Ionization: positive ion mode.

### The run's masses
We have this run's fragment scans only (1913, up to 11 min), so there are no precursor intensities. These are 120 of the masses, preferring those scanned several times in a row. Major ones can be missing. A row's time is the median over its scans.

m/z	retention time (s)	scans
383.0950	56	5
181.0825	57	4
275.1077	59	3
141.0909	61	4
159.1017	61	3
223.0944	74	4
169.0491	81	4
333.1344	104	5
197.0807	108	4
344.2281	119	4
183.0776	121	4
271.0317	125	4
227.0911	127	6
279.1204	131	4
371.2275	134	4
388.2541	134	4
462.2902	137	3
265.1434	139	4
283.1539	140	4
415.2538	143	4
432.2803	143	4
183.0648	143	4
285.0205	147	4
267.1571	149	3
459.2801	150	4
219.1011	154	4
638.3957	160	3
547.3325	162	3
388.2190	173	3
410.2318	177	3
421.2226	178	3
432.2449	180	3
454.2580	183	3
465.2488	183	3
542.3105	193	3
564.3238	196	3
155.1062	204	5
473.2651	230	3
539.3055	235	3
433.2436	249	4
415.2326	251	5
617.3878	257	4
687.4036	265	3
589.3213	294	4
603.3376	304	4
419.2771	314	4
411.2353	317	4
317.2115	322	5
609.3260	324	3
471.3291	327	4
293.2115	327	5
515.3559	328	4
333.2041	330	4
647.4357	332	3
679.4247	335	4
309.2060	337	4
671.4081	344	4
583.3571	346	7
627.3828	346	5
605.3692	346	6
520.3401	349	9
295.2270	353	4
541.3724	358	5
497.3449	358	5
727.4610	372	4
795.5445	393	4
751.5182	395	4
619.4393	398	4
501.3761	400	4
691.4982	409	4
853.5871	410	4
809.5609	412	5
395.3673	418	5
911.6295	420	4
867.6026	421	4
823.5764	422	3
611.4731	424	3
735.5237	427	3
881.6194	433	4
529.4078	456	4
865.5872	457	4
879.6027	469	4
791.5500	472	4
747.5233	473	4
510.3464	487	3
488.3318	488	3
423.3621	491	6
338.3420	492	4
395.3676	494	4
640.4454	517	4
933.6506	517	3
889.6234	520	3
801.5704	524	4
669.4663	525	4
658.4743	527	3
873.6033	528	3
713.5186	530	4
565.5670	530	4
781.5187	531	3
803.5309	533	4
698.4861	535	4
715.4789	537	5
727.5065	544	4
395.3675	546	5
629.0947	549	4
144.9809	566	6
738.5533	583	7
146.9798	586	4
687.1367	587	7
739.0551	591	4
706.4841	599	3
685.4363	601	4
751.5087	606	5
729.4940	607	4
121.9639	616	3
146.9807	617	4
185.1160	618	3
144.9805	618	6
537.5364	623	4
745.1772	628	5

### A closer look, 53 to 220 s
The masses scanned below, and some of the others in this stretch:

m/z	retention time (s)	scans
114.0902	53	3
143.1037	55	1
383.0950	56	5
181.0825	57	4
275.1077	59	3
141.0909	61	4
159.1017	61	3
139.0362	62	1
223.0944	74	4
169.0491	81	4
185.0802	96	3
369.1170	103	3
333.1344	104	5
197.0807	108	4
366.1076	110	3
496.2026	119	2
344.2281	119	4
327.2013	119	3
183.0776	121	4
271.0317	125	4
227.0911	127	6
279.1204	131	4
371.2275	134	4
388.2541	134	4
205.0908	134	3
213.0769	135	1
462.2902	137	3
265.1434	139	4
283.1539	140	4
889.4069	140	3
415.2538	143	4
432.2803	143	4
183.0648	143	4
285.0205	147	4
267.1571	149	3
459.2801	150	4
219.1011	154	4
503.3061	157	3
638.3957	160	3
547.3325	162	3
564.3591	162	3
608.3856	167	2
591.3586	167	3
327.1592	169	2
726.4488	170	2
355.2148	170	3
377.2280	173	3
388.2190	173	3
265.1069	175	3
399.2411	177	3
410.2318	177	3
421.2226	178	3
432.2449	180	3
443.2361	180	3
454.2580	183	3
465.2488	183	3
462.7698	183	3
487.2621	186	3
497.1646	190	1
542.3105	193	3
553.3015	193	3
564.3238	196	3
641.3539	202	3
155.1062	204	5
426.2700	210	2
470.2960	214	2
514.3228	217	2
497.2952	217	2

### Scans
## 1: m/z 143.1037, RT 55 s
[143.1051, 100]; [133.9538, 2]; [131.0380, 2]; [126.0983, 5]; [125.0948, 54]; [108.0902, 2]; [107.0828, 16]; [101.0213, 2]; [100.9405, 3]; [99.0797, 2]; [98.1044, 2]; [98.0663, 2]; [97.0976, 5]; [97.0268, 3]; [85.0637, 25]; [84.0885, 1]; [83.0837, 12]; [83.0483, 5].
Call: Mass differences fit 2 H2O to 107.0828. Ion formula probably C6H16NaO2+. This ion alone may not settle the call.

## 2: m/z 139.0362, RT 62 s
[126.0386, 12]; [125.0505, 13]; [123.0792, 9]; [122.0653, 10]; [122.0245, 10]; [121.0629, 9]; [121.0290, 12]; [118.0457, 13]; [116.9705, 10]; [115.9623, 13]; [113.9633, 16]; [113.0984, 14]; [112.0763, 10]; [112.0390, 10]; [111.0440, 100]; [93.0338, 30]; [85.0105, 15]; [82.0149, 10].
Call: No formula scored well. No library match.

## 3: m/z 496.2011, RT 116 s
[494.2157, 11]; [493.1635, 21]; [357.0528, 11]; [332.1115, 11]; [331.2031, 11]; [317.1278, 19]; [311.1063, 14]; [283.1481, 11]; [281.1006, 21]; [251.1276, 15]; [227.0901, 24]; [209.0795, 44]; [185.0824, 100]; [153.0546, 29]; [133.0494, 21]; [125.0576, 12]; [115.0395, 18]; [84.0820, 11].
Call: Composition C20H34NO13+; not identified further.

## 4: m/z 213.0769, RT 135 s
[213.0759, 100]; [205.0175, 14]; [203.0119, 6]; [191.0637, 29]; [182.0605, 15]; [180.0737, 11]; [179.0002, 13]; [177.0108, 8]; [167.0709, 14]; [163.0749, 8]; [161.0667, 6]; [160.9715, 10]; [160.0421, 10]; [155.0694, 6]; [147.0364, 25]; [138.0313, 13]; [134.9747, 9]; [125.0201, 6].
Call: Mass differences fit CH2O2 to 167.0709. No formula scored well. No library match.

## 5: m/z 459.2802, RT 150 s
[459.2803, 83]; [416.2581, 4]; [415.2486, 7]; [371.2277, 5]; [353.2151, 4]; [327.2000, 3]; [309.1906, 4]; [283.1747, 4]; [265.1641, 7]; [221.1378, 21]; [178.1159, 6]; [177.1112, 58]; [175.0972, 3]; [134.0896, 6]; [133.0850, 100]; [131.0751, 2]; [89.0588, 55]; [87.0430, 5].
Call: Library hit: decaethylene glycol; C20H42O11; [M+H]+; OCCOCCOCCOCCOCCOCCOCCOCCOCCOCCO. Belongs to Organooxygen compounds.

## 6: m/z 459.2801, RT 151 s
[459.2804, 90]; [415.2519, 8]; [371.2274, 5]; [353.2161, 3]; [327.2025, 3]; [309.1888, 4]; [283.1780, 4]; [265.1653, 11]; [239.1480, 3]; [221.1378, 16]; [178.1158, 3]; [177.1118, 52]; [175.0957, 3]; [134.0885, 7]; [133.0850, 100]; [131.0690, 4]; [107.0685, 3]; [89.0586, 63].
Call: Assigned product ions: 177.1118 C8H17O4+, 133.0850 C6H13O3+, 89.0586 C4H9O2+. Putatively decaethylene glycol (C20H42O11, [M+H]+): OCCOCCOCCOCCOCCOCCOCCOCCOCCOCCO. Compound class: Organooxygen compounds.

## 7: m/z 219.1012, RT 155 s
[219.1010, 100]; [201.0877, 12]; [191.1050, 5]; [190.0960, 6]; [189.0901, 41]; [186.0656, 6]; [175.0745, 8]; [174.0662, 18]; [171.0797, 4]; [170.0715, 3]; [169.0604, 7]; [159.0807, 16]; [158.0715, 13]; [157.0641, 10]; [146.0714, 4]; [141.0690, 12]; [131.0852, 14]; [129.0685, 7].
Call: Composition C13H15O3+; not identified further.

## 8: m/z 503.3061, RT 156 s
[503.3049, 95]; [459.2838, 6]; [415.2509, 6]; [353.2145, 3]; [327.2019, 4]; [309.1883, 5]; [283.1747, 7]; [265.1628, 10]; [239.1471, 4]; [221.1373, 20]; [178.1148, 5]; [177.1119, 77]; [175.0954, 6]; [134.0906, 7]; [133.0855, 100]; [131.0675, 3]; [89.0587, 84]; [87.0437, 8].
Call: C22H46O12, seen as [M+H]+. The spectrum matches undecaethylene glycol, OCCOCCOCCOCCOCCOCCOCCOCCOCCOCCOCCO (MSI level 2). Compound class: Organic oxygen compounds / Organooxygen compounds.

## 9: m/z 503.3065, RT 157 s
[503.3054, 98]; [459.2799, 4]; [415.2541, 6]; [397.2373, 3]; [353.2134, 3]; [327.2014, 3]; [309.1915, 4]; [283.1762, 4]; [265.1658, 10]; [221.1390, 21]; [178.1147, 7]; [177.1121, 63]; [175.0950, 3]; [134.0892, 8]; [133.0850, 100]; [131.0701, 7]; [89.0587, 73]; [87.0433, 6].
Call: [M+H]+ of undecaethylene glycol (C22H46O12); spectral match. OCCOCCOCCOCCOCCOCCOCCOCCOCCOCCOCCO. (Organic oxygen compounds > Organooxygen compounds)

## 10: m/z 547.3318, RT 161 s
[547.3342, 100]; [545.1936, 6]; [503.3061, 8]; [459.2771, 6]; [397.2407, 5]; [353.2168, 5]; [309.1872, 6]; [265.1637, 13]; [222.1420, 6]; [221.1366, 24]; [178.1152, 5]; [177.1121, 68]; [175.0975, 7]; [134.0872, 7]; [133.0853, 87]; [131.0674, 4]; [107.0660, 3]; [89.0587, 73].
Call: Fragment formulas: 221.1366 C10H21O5+, 177.1121 C8H17O4+, 133.0853 C6H13O3+, 89.0587 C4H9O2+. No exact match. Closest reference: decaethylene glycol, OCCOCCOCCOCCOCCOCCOCCOCCOCCOCCO ([M+H]+ 459.2800), shifted by +88.0524 (+C4H8O2). So [M+H]+ of C24H50O13.

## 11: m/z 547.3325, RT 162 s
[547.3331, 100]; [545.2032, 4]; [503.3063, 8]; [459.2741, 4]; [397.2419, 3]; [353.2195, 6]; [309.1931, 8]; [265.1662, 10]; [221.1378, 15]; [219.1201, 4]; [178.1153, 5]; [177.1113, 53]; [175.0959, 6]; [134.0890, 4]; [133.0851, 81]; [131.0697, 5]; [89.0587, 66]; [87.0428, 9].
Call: Peaks explained: 503.3063 C22H47O12+, 221.1378 C10H21O5+, 177.1113 C8H17O4+, 133.0851 C6H13O3+, 89.0587 C4H9O2+, 87.0428 C4H7O2+. Composition C24H51O13+; not identified further. Class: Organooxygen compounds.

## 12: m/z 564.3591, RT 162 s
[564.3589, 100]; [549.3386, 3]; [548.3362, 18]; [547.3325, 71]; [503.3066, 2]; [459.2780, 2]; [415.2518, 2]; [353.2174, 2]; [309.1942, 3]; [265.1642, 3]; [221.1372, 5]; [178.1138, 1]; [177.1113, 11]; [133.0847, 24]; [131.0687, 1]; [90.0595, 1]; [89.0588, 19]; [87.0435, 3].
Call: Comes out with scan 10, and together they fit one molecule, C24H50O13, as [M+H]+ there and [M+NH4]+ here. Assigned product ions: 547.3325 C24H51O13+, 133.0847 C6H13O3+. [M+NH4]+ of C24H50O13: dodecaethylene glycol, OCCOCCOCCOCCOCCOCCOCCOCCOCCOCCOCCOCCO. Class: Organooxygen compounds.
Candidates for C24H50O13 [M+NH4]+, with the chance of each: dodecaethylene glycol, OCCOCCOCCOCCOCCOCCOCCOCCOCCOCCOCCOCCO (0.97); none of these (0.03)

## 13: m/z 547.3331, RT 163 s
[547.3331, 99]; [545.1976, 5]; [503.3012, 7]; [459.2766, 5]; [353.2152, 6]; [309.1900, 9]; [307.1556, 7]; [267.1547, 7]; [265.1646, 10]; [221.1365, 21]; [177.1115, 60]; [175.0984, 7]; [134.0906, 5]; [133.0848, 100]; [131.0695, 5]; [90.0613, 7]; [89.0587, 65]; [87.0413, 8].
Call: Comes out with scan 12, and together they fit one molecule, C24H50O13, as [M+NH4]+ there and [M+H]+ here. That would make the ion C24H51O13+.

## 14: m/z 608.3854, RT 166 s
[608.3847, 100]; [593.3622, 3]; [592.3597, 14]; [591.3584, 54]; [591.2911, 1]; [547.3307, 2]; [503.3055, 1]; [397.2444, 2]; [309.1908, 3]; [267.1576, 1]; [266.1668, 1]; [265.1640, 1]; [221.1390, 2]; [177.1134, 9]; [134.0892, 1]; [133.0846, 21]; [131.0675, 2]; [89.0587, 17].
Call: Mass differences fit NH3 to 591.3584. Likely HO-PEG13-OH, OCCOCCOCCOCCOCCOCCOCCOCCOCCOCCOCCOCCOCCO (C26H54O14, [M+NH4]+). Class: Organooxygen compounds.
Candidates for C26H54O14 [M+NH4]+, with the chance of each: HO-PEG13-OH, OCCOCCOCCOCCOCCOCCOCCOCCOCCOCCOCCOCCOCCO (0.85); none of these (0.15)

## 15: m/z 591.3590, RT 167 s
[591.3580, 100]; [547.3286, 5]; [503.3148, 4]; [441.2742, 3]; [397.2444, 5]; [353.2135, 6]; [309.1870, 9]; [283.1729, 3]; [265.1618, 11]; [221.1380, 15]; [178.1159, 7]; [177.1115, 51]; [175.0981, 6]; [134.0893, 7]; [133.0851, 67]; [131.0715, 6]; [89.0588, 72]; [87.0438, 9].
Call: Elutes with scan 14, and together they fit one molecule, C26H54O14, as [M+NH4]+ there and [M+H]+ here. Formula C26H54O14, ion [M+H]+. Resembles HO-PEG13-OH (OCCOCCOCCOCCOCCOCCOCCOCCOCCOCCOCCOCCOCCO) but not peak for peak; possibly an isomer.

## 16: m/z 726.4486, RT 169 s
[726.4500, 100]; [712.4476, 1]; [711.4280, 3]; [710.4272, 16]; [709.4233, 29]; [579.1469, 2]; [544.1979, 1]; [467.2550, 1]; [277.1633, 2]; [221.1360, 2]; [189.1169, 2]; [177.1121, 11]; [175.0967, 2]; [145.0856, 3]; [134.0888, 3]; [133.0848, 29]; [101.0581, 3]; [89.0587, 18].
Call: Formula C35H65N3O11 ([M+Na]+), rings plus double bonds: 5. No structure assigned.

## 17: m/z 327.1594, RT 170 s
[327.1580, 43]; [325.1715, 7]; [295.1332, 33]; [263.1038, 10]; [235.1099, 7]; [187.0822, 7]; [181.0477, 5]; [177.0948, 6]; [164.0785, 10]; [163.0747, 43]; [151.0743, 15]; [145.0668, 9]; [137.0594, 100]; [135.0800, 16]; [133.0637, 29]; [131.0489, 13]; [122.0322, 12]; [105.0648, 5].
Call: Composition C20H23O4+; not identified further.

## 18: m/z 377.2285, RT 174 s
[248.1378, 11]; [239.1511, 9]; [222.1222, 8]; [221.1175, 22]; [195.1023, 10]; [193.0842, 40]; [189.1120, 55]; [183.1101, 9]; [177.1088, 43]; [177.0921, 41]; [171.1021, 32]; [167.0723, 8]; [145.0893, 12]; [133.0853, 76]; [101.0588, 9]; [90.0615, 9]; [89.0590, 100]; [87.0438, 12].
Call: Ion formula probably C17H33N2O7+. This spectrum alone may not be enough to confirm it.

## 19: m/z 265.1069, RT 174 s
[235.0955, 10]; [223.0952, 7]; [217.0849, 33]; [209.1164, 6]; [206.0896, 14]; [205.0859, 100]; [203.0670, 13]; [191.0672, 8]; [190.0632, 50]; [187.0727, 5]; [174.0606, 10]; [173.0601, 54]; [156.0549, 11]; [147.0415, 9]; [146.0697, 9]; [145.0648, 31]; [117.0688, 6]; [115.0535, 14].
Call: Mass differences fit CH2O to 235.0955, C2H4O2 to 205.0859. Composition C14H17O5+; not identified further. A better scan would help confirm this.

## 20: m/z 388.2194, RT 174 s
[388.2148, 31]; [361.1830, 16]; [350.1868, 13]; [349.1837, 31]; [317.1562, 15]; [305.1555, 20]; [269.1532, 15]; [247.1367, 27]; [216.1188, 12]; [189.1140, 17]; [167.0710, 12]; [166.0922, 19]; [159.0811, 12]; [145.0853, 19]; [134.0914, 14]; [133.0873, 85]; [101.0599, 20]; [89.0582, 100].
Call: Fragments with one fitting formula: 145.0853 C7H13O3+, 101.0599 C5H9O2+. No formula scored well. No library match.

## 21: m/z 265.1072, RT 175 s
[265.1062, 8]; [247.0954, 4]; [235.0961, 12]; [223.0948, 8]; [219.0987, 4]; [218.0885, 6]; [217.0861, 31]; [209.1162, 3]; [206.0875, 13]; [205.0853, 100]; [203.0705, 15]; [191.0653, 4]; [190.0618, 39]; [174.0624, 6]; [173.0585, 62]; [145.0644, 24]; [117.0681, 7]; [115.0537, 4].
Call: Fragment formulas: 217.0861 C13H13O3+, 205.0853 C12H13O3+, 173.0585 C11H9O2+, 145.0644 C10H9O+. Composition C14H17O5+; not identified further.

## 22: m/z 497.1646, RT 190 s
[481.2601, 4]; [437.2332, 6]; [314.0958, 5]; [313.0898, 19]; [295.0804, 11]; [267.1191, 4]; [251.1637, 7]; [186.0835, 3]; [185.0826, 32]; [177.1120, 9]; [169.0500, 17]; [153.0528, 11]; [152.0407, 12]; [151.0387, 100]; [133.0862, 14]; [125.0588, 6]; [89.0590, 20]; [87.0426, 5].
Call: Ion C23H29O12+, likely [M+H]+ of C23H28O12; structure open.
Candidates for C23H28O12 [M+H]+, with the chance of each: COc1cc(C(=O)OCC2OC(Oc3cc(OC)c(OC)c(OC)c3)C(O)C(O)C2O)ccc1O (0.52); none of these (0.48)

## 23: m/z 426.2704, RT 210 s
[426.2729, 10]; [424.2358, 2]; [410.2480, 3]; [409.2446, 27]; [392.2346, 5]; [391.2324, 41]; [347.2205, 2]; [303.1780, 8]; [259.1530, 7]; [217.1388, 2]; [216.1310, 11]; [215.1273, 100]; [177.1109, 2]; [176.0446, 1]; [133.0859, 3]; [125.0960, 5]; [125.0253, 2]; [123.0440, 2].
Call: Ion C19H40NO9+, likely [M+NH4]+ of C19H36O9; structure open.
Candidates for C19H36O9 [M+NH4]+, with the chance of each: O=C(O)CCCCCCCC(=O)OCCOCCOCCOCCOCCO (in silico) (0.19); none of these (0.81)

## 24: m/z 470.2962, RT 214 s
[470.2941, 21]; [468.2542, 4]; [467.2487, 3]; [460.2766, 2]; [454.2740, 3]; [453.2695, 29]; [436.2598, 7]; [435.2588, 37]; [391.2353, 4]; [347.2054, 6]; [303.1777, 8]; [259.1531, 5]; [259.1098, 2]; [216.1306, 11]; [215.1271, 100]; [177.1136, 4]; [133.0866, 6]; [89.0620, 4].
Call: Assigned product ions: 435.2588 C21H39O9+, 215.1271 C11H19O4+. Ion C21H44NO10+, likely [M+NH4]+ of C21H40O10; structure open.
Candidates for C21H40O10 [M+NH4]+, with the chance of each: O=C(O)CCCCCCCC(=O)OCCOCCOCCOCCOCCOCCO (in silico) (0.17); none of these (0.83)

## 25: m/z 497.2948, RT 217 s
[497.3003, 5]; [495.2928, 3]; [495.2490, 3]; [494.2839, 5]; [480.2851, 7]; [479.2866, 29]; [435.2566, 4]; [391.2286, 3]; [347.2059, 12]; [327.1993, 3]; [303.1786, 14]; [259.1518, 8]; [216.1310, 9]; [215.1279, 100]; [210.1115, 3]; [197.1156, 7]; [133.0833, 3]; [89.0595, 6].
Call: Ion C23H45O11+, likely [M+H]+ of C23H44O11; structure open.
Candidates for C23H44O11 [M+H]+, with the chance of each: O=C(O)CCCCCCCC(=O)OCCOCCOCCOCCOCCOCCOCCO (in silico) (0.17); none of these (0.83)

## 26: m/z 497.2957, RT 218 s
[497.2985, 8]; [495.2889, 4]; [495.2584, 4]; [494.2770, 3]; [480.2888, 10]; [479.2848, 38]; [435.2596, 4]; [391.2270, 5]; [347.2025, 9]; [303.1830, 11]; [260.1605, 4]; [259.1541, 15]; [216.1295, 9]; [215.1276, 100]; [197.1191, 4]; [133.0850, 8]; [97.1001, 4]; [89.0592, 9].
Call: Peaks explained: 479.2848 C23H43O10+, 215.1276 C11H19O4+. Ion C23H45O11+, likely [M+H]+ of C23H44O11; structure open.
Candidates for C23H44O11 [M+H]+, with the chance of each: O=C(O)CCCCCCCC(=O)OCCOCCOCCOCCOCCOCCOCCO (in silico) (0.17); none of these (0.83)

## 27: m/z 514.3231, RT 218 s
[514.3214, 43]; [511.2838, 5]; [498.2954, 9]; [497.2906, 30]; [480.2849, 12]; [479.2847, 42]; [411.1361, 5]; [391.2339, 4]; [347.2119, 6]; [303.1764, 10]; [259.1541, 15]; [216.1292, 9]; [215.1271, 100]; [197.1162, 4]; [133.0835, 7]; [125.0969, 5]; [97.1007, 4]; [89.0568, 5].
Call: Elutes with scan 25, and the two masses fit one molecule, C23H44O11, as [M+H]+ there and [M+NH4]+ here. The ion is then C23H48NO11+.
Candidates for C23H44O11 [M+NH4]+, with the chance of each: O=C(O)CCCCCCCC(=O)OCCOCCOCCOCCOCCOCCOCCO (in silico) (0.20); none of these (0.80)

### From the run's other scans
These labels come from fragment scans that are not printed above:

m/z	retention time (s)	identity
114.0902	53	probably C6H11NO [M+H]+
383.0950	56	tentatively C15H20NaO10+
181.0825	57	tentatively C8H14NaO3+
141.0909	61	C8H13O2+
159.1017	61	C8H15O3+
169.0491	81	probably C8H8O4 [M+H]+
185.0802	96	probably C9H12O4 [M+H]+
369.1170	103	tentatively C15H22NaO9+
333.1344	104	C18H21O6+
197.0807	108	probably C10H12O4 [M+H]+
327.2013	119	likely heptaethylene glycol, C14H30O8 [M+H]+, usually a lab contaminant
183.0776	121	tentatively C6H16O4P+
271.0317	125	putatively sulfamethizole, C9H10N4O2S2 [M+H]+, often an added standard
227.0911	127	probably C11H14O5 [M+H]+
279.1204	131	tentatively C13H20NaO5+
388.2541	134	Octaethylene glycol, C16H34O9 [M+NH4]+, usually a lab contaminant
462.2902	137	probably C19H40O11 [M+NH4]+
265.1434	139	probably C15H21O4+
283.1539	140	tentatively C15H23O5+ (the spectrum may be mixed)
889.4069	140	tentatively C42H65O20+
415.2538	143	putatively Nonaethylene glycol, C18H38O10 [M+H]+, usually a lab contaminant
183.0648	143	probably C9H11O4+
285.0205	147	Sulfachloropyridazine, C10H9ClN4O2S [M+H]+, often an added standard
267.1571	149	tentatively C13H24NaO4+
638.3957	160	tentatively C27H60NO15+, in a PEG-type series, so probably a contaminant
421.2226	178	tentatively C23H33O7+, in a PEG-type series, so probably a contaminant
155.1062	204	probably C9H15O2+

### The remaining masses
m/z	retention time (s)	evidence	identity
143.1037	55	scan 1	tentatively C6H16NaO2+
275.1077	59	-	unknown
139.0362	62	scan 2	unknown
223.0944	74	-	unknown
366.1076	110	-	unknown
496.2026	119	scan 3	C20H34NO13+
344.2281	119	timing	probably [M+NH4]+ of the molecule that gives 327.2013 (likely heptaethylene glycol), usually a lab contaminant
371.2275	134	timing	probably [M+H]+ of the molecule that gives 388.2541 (Octaethylene glycol), usually a lab contaminant
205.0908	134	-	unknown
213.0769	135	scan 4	unknown
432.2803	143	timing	probably [M+NH4]+ of the molecule that gives 415.2538 (putatively Nonaethylene glycol), usually a lab contaminant
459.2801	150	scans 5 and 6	putatively decaethylene glycol, C20H42O11 [M+H]+, usually a lab contaminant
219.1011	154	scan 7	C13H15O3+
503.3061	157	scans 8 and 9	putatively undecaethylene glycol, C22H46O12 [M+H]+, usually a lab contaminant
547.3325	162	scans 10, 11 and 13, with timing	probably [M+H]+ of the molecule that gives 564.3591 (dodecaethylene glycol), usually a lab contaminant
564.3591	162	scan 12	dodecaethylene glycol, C24H50O13 [M+NH4]+, usually a lab contaminant
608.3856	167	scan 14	likely HO-PEG13-OH, C26H54O14 [M+NH4]+, usually a lab contaminant
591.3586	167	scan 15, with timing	probably [M+H]+ of the molecule that gives 608.3856 (likely HO-PEG13-OH), usually a lab contaminant
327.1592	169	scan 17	C20H23O4+
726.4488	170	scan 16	probably C35H65N3O11 [M+Na]+
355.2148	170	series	likely a PEG-type polymer or detergent, in a series with steps of C2H4O
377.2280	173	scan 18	tentatively C17H33N2O7+
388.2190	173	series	likely a PEG-type polymer or detergent, in a series with steps of C2H4O
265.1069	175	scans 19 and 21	probably C14H17O5+
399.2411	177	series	likely a PEG-type polymer or detergent, in a series with steps of C2H4O
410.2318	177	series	likely a PEG-type polymer or detergent, in a series with steps of C2H4O
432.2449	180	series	likely a PEG-type polymer or detergent, in a series with steps of C2H4O
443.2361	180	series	likely a PEG-type polymer or detergent, in a series with steps of C2H4O
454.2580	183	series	likely a PEG-type polymer or detergent, in a series with steps of C2H4O
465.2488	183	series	likely a PEG-type polymer or detergent, in a series with steps of C2H4O
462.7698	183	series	likely a PEG-type polymer or detergent, in a series with steps of C2H4O
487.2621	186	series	likely a PEG-type polymer or detergent, in a series with steps of C2H4O
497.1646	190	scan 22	probably C23H28O12 [M+H]+
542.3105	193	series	likely a PEG-type polymer or detergent, in a series with steps of C2H4O
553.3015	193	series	likely a PEG-type polymer or detergent, in a series with steps of C2H4O
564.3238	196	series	likely a PEG-type polymer or detergent, in a series with steps of C2H4O
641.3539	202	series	likely a PEG-type polymer or detergent, in a series with steps of C2H4O
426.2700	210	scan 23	probably C19H36O9 [M+NH4]+, in a PEG-type series, so probably a contaminant
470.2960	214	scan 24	probably C21H40O10 [M+NH4]+, in a PEG-type series, so probably a contaminant
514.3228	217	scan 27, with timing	probably [M+NH4]+ of the molecule that gives 497.2952 (C23H44O11), in a PEG-type series, so probably a contaminant
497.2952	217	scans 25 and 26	probably C23H44O11 [M+H]+, in a PEG-type series, so probably a contaminant

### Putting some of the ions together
- At 119 s, 2 masses probably come from one molecule, likely heptaethylene glycol (C14H30O8), usually a lab contaminant: 327.2013 [M+H]+ and 344.2281 [M+NH4]+.
- At 134 s, 2 masses probably come from one molecule, Octaethylene glycol (C16H34O9), usually a lab contaminant: 388.2541 [M+NH4]+ and 371.2275 [M+H]+.
- At 143 s, 2 masses probably come from one molecule, putatively Nonaethylene glycol (C18H38O10), usually a lab contaminant: 415.2538 [M+H]+ and 432.2803 [M+NH4]+.
- At 162 s, 2 masses probably come from one molecule, dodecaethylene glycol (C24H50O13), usually a lab contaminant: 564.3591 [M+NH4]+ and 547.3325 [M+H]+.
- At 167 s, 2 masses probably come from one molecule, likely HO-PEG13-OH (C26H54O14), usually a lab contaminant: 608.3856 [M+NH4]+ and 591.3586 [M+H]+.
- At 217 s, 2 masses probably come from one molecule, C23H44O11, in a PEG-type series, so probably a contaminant: 497.2952 [M+H]+ and 514.3228 [M+NH4]+.